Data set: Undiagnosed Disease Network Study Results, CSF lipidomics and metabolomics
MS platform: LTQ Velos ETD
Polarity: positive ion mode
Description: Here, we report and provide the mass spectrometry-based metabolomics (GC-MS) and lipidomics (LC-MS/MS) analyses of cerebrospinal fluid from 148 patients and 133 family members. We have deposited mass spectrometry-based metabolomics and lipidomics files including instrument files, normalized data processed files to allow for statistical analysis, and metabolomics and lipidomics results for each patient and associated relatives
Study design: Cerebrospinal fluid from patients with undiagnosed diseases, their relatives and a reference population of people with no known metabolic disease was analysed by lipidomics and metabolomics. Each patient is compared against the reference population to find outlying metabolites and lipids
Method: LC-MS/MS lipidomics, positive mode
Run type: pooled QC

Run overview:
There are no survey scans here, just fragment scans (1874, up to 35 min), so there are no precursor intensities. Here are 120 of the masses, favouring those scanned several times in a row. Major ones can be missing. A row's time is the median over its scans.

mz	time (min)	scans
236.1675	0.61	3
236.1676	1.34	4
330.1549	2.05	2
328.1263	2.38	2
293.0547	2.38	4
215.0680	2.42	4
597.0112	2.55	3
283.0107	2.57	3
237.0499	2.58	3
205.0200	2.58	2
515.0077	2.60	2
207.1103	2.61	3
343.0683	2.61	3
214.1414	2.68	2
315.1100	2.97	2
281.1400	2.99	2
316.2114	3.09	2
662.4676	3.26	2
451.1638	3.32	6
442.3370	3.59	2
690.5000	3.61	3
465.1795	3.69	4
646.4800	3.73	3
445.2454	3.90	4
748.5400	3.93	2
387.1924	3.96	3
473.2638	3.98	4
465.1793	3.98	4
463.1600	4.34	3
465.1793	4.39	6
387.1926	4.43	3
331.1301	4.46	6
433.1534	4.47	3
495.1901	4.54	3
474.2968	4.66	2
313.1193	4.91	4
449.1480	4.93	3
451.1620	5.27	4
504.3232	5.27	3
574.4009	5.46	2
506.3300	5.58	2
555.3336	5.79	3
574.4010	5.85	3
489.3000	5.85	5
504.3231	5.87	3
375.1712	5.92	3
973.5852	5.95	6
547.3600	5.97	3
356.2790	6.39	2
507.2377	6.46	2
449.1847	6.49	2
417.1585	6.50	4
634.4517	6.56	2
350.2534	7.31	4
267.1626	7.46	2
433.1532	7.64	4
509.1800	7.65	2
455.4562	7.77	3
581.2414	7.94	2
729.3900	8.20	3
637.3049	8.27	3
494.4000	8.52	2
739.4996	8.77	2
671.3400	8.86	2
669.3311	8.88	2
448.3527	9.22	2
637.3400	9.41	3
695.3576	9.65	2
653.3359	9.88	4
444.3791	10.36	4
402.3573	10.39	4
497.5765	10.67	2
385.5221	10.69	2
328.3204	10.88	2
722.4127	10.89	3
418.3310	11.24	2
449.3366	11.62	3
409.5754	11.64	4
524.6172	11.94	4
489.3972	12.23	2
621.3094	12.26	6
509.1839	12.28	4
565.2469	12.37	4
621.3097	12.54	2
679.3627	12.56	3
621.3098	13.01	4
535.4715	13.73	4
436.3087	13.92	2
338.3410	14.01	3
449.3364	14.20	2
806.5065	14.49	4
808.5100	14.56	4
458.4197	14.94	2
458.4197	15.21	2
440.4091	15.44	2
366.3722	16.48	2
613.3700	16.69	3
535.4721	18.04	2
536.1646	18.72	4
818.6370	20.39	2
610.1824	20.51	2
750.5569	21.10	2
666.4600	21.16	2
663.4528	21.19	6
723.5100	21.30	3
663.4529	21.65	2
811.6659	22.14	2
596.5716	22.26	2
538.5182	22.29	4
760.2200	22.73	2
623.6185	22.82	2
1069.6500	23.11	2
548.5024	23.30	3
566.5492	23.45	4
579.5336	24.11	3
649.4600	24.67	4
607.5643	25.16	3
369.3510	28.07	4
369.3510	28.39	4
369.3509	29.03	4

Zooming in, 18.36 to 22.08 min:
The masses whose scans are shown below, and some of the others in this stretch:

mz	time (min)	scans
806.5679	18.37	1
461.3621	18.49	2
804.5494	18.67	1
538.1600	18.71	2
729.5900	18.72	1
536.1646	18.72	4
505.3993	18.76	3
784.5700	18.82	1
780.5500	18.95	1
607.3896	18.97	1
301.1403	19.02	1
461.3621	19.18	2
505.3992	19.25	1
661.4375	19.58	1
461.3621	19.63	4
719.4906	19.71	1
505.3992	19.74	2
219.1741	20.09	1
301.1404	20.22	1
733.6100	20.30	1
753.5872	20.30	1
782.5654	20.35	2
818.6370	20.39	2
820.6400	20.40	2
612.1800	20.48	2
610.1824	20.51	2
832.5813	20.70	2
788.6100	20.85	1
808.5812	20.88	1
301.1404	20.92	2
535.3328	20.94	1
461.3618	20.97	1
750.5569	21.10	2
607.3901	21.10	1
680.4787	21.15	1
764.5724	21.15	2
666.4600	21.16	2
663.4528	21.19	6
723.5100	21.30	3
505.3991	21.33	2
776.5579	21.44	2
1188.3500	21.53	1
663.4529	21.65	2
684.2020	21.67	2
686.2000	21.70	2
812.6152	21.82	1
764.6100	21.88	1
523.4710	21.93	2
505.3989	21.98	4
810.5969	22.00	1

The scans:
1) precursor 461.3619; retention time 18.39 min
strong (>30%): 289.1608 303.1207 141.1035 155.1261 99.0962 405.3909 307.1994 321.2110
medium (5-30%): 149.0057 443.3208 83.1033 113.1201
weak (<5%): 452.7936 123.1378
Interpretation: Composition C29H49O4+; not identified further. A better scan would help confirm this. Much of the strong signal is not assigned to this ion.

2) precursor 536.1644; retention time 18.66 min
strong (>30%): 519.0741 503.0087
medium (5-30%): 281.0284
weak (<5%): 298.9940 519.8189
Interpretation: Likely siloxane background ion. A better scan would help confirm this. Confidence 0.93.

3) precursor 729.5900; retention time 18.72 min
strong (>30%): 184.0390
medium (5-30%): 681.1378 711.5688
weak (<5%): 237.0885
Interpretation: Ion C41H82N2O6P+, likely [M+H]+ of C41H81N2O6P; structure open. Confidence 0.84. Class: Sphingolipids. A better scan would help confirm this.
Fragment ions:
  184.0390 = C11H6NO2+

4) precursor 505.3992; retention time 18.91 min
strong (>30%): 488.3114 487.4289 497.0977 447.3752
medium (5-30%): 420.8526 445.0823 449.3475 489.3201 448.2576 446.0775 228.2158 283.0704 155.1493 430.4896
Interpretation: Ion formula probably C30H53N2O4+. A better scan would help confirm this. Much of the strong signal is not assigned to this ion.

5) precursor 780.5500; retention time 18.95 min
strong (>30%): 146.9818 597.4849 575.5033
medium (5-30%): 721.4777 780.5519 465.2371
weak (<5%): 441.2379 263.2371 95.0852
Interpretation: Ion C42H80NNaO8P+, likely [M+Na]+ of C42H80NO8P; structure open. Confidence 0.83. Class: Glycerophospholipids.
Fragment ions:
  146.9818 = C2H5NaO4P+
  465.2371 = C23H39NaO6P+
  721.4777 = C39H71NaO8P+ (loss of C3H9N)
  780.5519 = precursor

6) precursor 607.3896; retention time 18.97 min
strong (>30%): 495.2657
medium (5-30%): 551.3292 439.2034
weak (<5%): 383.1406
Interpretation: Ion C38H56O4P+, likely [M+H]+ of C38H55O4P; structure open. Confidence 0.88.
Fragment ions:
  439.2034 = C26H32O4P+
  495.2657 = C30H40O4P+
  551.3292 = C34H48O4P+ (loss of C4H8)
Possible structures for C38H55O4P [M+H]+ (probability):
  CC(C)(C)c1ccc(OP(=O)(Oc2ccc(C(C)(C)C)cc2C(C)(C)C)Oc2ccc(C(C)(C)C)cc2C(C)(C)C)cc1 (in silico), p=0.16
  (2-tert-butylphenyl) bis(2,4-ditert-butylphenyl) phosphate, CC(C)(C)c1ccc(OP(=O)(Oc2ccccc2C(C)(C)C)Oc2ccc(C(C)(C)C)cc2C(C)(C)C)c(C(C)(C)C)c1, p=0.04
  something else, p=0.80

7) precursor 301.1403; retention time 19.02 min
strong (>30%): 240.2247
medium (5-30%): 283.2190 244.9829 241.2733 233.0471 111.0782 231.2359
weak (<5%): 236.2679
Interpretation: Composition C16H22NaO4+; not identified further. Another ion of the same compound would help confirm this.

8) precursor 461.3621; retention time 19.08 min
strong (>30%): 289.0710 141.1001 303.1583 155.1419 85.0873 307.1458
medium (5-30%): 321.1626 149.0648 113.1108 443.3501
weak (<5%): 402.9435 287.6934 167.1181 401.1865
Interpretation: Ion formula probably C29H49O4+. A better scan would help confirm this. Much of the strong signal is not assigned to this ion.

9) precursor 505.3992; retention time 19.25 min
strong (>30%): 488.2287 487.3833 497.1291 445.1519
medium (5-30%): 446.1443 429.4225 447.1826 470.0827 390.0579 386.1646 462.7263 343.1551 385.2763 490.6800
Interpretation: Ion formula probably C30H53N2O4+. A better scan would help confirm this.

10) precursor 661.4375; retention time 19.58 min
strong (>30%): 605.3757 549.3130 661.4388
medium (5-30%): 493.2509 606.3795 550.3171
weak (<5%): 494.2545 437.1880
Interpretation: Candidate ion formulas, none certain: C42H62O4P+, score 0.16. Neutral losses: C4H8 to 605.3757.

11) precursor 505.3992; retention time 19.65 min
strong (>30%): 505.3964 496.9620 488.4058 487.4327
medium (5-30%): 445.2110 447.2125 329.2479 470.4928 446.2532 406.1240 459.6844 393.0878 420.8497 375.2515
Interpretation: Ion formula probably C30H53N2O4+. A better scan would help confirm this. Much of the strong signal is not assigned to this ion.

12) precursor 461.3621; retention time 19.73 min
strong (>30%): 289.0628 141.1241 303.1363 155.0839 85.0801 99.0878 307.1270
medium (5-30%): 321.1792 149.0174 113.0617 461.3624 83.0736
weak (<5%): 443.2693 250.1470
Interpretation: Ion formula probably C29H49O4+. A better scan would help confirm this. Much of the strong signal is not assigned to this ion.

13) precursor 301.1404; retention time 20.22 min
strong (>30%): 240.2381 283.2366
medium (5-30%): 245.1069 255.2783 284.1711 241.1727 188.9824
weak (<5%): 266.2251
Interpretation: Composition C16H22NaO4+; not identified further. Another ion of the same compound would help confirm this.

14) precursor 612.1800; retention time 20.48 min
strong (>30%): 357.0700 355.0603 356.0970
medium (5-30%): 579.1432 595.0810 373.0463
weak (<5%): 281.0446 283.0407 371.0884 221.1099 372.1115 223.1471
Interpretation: Likely siloxane background ion. A better scan would help confirm this. Confidence 0.93.

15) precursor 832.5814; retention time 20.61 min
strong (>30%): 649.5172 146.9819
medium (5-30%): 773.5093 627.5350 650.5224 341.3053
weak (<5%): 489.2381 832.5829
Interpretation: Tentatively the lipid PC 38:4 (C46H84NO8P, [M+Na]+). Confidence 0.50.
Fragment ions:
  146.9819 = C2H5NaO4P+
  341.3053 = C21H41O3+
  489.2381 = C25H39NaO6P+
  773.5093 = C43H75NaO8P+ (loss of C3H9N)
  832.5829 = precursor

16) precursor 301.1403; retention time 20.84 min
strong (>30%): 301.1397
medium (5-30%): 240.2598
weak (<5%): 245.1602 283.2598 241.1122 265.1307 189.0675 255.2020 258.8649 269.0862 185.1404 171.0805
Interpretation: Composition C16H22NaO4+; not identified further. Another ion of the same compound would help confirm this.

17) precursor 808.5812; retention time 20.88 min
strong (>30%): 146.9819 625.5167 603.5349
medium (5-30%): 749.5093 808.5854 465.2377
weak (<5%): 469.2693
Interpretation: Ion formula probably C44H84NNaO8P+. Confidence 0.77. Class: Glycerophospholipids.
Fragment ions:
  146.9819 = C2H5NaO4P+
  465.2377 = C23H39NaO6P+
  749.5093 = C41H75NaO8P+ (loss of C3H9N)
  808.5854 = precursor

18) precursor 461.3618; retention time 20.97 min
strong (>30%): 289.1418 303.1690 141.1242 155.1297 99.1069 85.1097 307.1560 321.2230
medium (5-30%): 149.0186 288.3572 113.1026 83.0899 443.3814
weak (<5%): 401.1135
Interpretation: Composition C29H49O4+; not identified further. A better scan would help confirm this. Much of the strong signal is not assigned to this ion.

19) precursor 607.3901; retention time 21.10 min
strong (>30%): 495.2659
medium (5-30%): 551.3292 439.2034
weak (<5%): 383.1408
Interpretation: Ion C38H56O4P+, likely [M+H]+ of C38H55O4P; structure open. Confidence 0.88.
Fragment ions:
  439.2034 = C26H32O4P+
  495.2659 = C30H40O4P+
  551.3292 = C34H48O4P+ (loss of C4H8)
Possible structures for C38H55O4P [M+H]+ (probability):
  CC(C)(C)c1ccc(OP(=O)(Oc2ccc(C(C)(C)C)cc2C(C)(C)C)Oc2ccc(C(C)(C)C)cc2C(C)(C)C)cc1 (in silico), p=0.16
  (2-tert-butylphenyl) bis(2,4-ditert-butylphenyl) phosphate, CC(C)(C)c1ccc(OP(=O)(Oc2ccccc2C(C)(C)C)Oc2ccc(C(C)(C)C)cc2C(C)(C)C)c(C(C)(C)C)c1, p=0.04
  something else, p=0.80

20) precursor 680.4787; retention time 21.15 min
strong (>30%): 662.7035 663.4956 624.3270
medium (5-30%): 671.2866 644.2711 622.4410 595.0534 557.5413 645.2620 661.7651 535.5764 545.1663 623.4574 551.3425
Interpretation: Ion formula probably C42H67NO4P+. Another ion of the same compound would help confirm this. Much of the strong signal is not assigned to this ion.

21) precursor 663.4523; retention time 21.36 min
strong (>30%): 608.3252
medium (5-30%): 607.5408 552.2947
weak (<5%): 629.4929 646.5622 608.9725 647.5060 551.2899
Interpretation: Composition C42H64O4P+; not identified further. A better scan would help confirm this. Much of the strong signal is not assigned to this ion.

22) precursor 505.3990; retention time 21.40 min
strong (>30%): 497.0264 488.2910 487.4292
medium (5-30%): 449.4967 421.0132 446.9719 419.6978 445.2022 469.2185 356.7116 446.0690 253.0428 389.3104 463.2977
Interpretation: Ion formula probably C30H53N2O4+. A better scan would help confirm this. Much of the strong signal is not assigned to this ion.

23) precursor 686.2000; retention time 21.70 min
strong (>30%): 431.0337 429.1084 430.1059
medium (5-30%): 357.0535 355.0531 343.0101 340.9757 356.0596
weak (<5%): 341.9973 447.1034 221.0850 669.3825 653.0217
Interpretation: Likely siloxane background ion. A better scan would help confirm this. Confidence 0.93.

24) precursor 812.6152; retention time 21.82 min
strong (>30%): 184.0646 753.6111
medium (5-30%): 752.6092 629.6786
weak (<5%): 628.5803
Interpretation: Ion formula probably C46H87NO8P+. A better scan would help confirm this. Confidence 0.67.

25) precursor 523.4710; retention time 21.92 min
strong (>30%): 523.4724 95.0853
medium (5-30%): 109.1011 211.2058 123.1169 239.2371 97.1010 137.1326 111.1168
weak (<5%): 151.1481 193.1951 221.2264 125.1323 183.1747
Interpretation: Ion formula probably C33H63O4+.
Fragment ions:
  95.0853 = C7H11+
  97.1010 = C7H13+
  109.1011 = C8H13+
  111.1168 = C8H15+
  123.1169 = C9H15+
  125.1323 = C9H17+
  137.1326 = C10H17+
  151.1481 = C11H19+
  183.1747 = C12H23O+
  193.1951 = C14H25+
  211.2058 = C14H27O+
  221.2264 = C16H29+
  239.2371 = C16H31O+
  523.4724 = precursor

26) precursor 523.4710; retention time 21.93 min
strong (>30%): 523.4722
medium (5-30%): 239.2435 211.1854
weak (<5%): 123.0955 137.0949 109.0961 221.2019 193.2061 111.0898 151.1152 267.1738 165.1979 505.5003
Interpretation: Composition C33H63O4+; not identified further. A better scan would help confirm this.

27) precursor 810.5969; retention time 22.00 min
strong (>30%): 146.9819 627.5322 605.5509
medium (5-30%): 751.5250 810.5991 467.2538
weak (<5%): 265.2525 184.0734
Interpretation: Ion formula probably C44H86NNaO8P+. A better scan would help confirm this. Confidence 0.85.
Fragment ions:
  146.9819 = C2H5NaO4P+
  467.2538 = C23H41NaO6P+
  751.5250 = C41H77NaO8P+ (loss of C3H9N)
  810.5991 = precursor

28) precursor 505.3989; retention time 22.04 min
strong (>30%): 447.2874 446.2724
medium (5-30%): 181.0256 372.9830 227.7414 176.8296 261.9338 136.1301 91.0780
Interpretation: Ion formula probably C30H53N2O4+. A better scan would help confirm this.

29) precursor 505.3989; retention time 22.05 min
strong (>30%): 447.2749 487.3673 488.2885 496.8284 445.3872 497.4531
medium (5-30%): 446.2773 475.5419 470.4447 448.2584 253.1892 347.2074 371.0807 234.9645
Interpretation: Ion formula probably C30H53N2O4+. A better scan would help confirm this.

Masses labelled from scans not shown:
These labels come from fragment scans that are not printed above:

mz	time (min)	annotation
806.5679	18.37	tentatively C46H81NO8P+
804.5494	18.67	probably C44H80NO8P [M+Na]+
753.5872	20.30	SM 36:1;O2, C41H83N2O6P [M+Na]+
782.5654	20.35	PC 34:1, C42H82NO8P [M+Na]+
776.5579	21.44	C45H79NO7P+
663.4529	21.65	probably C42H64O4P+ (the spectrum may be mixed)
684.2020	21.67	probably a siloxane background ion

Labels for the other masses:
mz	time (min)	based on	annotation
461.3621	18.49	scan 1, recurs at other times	probably C29H49O4+ (the spectrum may be mixed) (perhaps background, or a peak's tail)
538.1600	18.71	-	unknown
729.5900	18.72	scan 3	probably C41H81N2O6P [M+H]+
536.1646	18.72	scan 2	probably a siloxane background ion
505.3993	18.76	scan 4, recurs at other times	tentatively C30H53N2O4+ (the spectrum may be mixed) (perhaps background, or a peak's tail)
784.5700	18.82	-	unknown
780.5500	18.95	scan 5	probably C42H80NO8P [M+Na]+
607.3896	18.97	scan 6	probably C38H55O4P [M+H]+
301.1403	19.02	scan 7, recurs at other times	probably C16H22NaO4+ (perhaps background, or a peak's tail)
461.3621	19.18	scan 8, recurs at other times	tentatively C29H49O4+ (the spectrum may be mixed) (perhaps background, or a peak's tail)
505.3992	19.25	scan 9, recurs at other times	tentatively C30H53N2O4+ (perhaps background, or a peak's tail)
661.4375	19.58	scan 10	unknown
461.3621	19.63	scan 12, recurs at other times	tentatively C29H49O4+ (the spectrum may be mixed) (perhaps background, or a peak's tail)
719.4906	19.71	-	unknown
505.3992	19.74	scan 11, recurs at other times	tentatively C30H53N2O4+ (the spectrum may be mixed) (perhaps background, or a peak's tail)
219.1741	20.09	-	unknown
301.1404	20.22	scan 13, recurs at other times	probably C16H22NaO4+ (perhaps background, or a peak's tail)
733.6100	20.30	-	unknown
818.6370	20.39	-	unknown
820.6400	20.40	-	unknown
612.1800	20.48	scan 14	probably a siloxane background ion
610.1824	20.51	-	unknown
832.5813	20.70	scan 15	tentatively PC 38:4, C46H84NO8P [M+Na]+
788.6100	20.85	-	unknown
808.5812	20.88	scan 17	tentatively C44H84NNaO8P+
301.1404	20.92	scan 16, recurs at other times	probably C16H22NaO4+ (perhaps background, or a peak's tail)
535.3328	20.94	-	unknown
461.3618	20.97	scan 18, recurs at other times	probably C29H49O4+ (the spectrum may be mixed) (perhaps background, or a peak's tail)
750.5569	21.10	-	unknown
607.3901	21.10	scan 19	probably C38H55O4P [M+H]+
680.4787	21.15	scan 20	tentatively C42H67NO4P+ (the spectrum may be mixed)
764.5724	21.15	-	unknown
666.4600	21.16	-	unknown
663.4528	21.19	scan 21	probably C42H64O4P+ (the spectrum may be mixed)
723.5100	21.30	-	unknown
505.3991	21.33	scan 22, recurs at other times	tentatively C30H53N2O4+ (the spectrum may be mixed) (perhaps background, or a peak's tail)
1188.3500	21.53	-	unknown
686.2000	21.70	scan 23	probably a siloxane background ion
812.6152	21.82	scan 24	tentatively C46H87NO8P+
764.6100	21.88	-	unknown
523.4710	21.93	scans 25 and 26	tentatively C33H63O4+
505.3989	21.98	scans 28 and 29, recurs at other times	tentatively C30H53N2O4+ (perhaps background, or a peak's tail)
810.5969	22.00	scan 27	tentatively C44H86NNaO8P+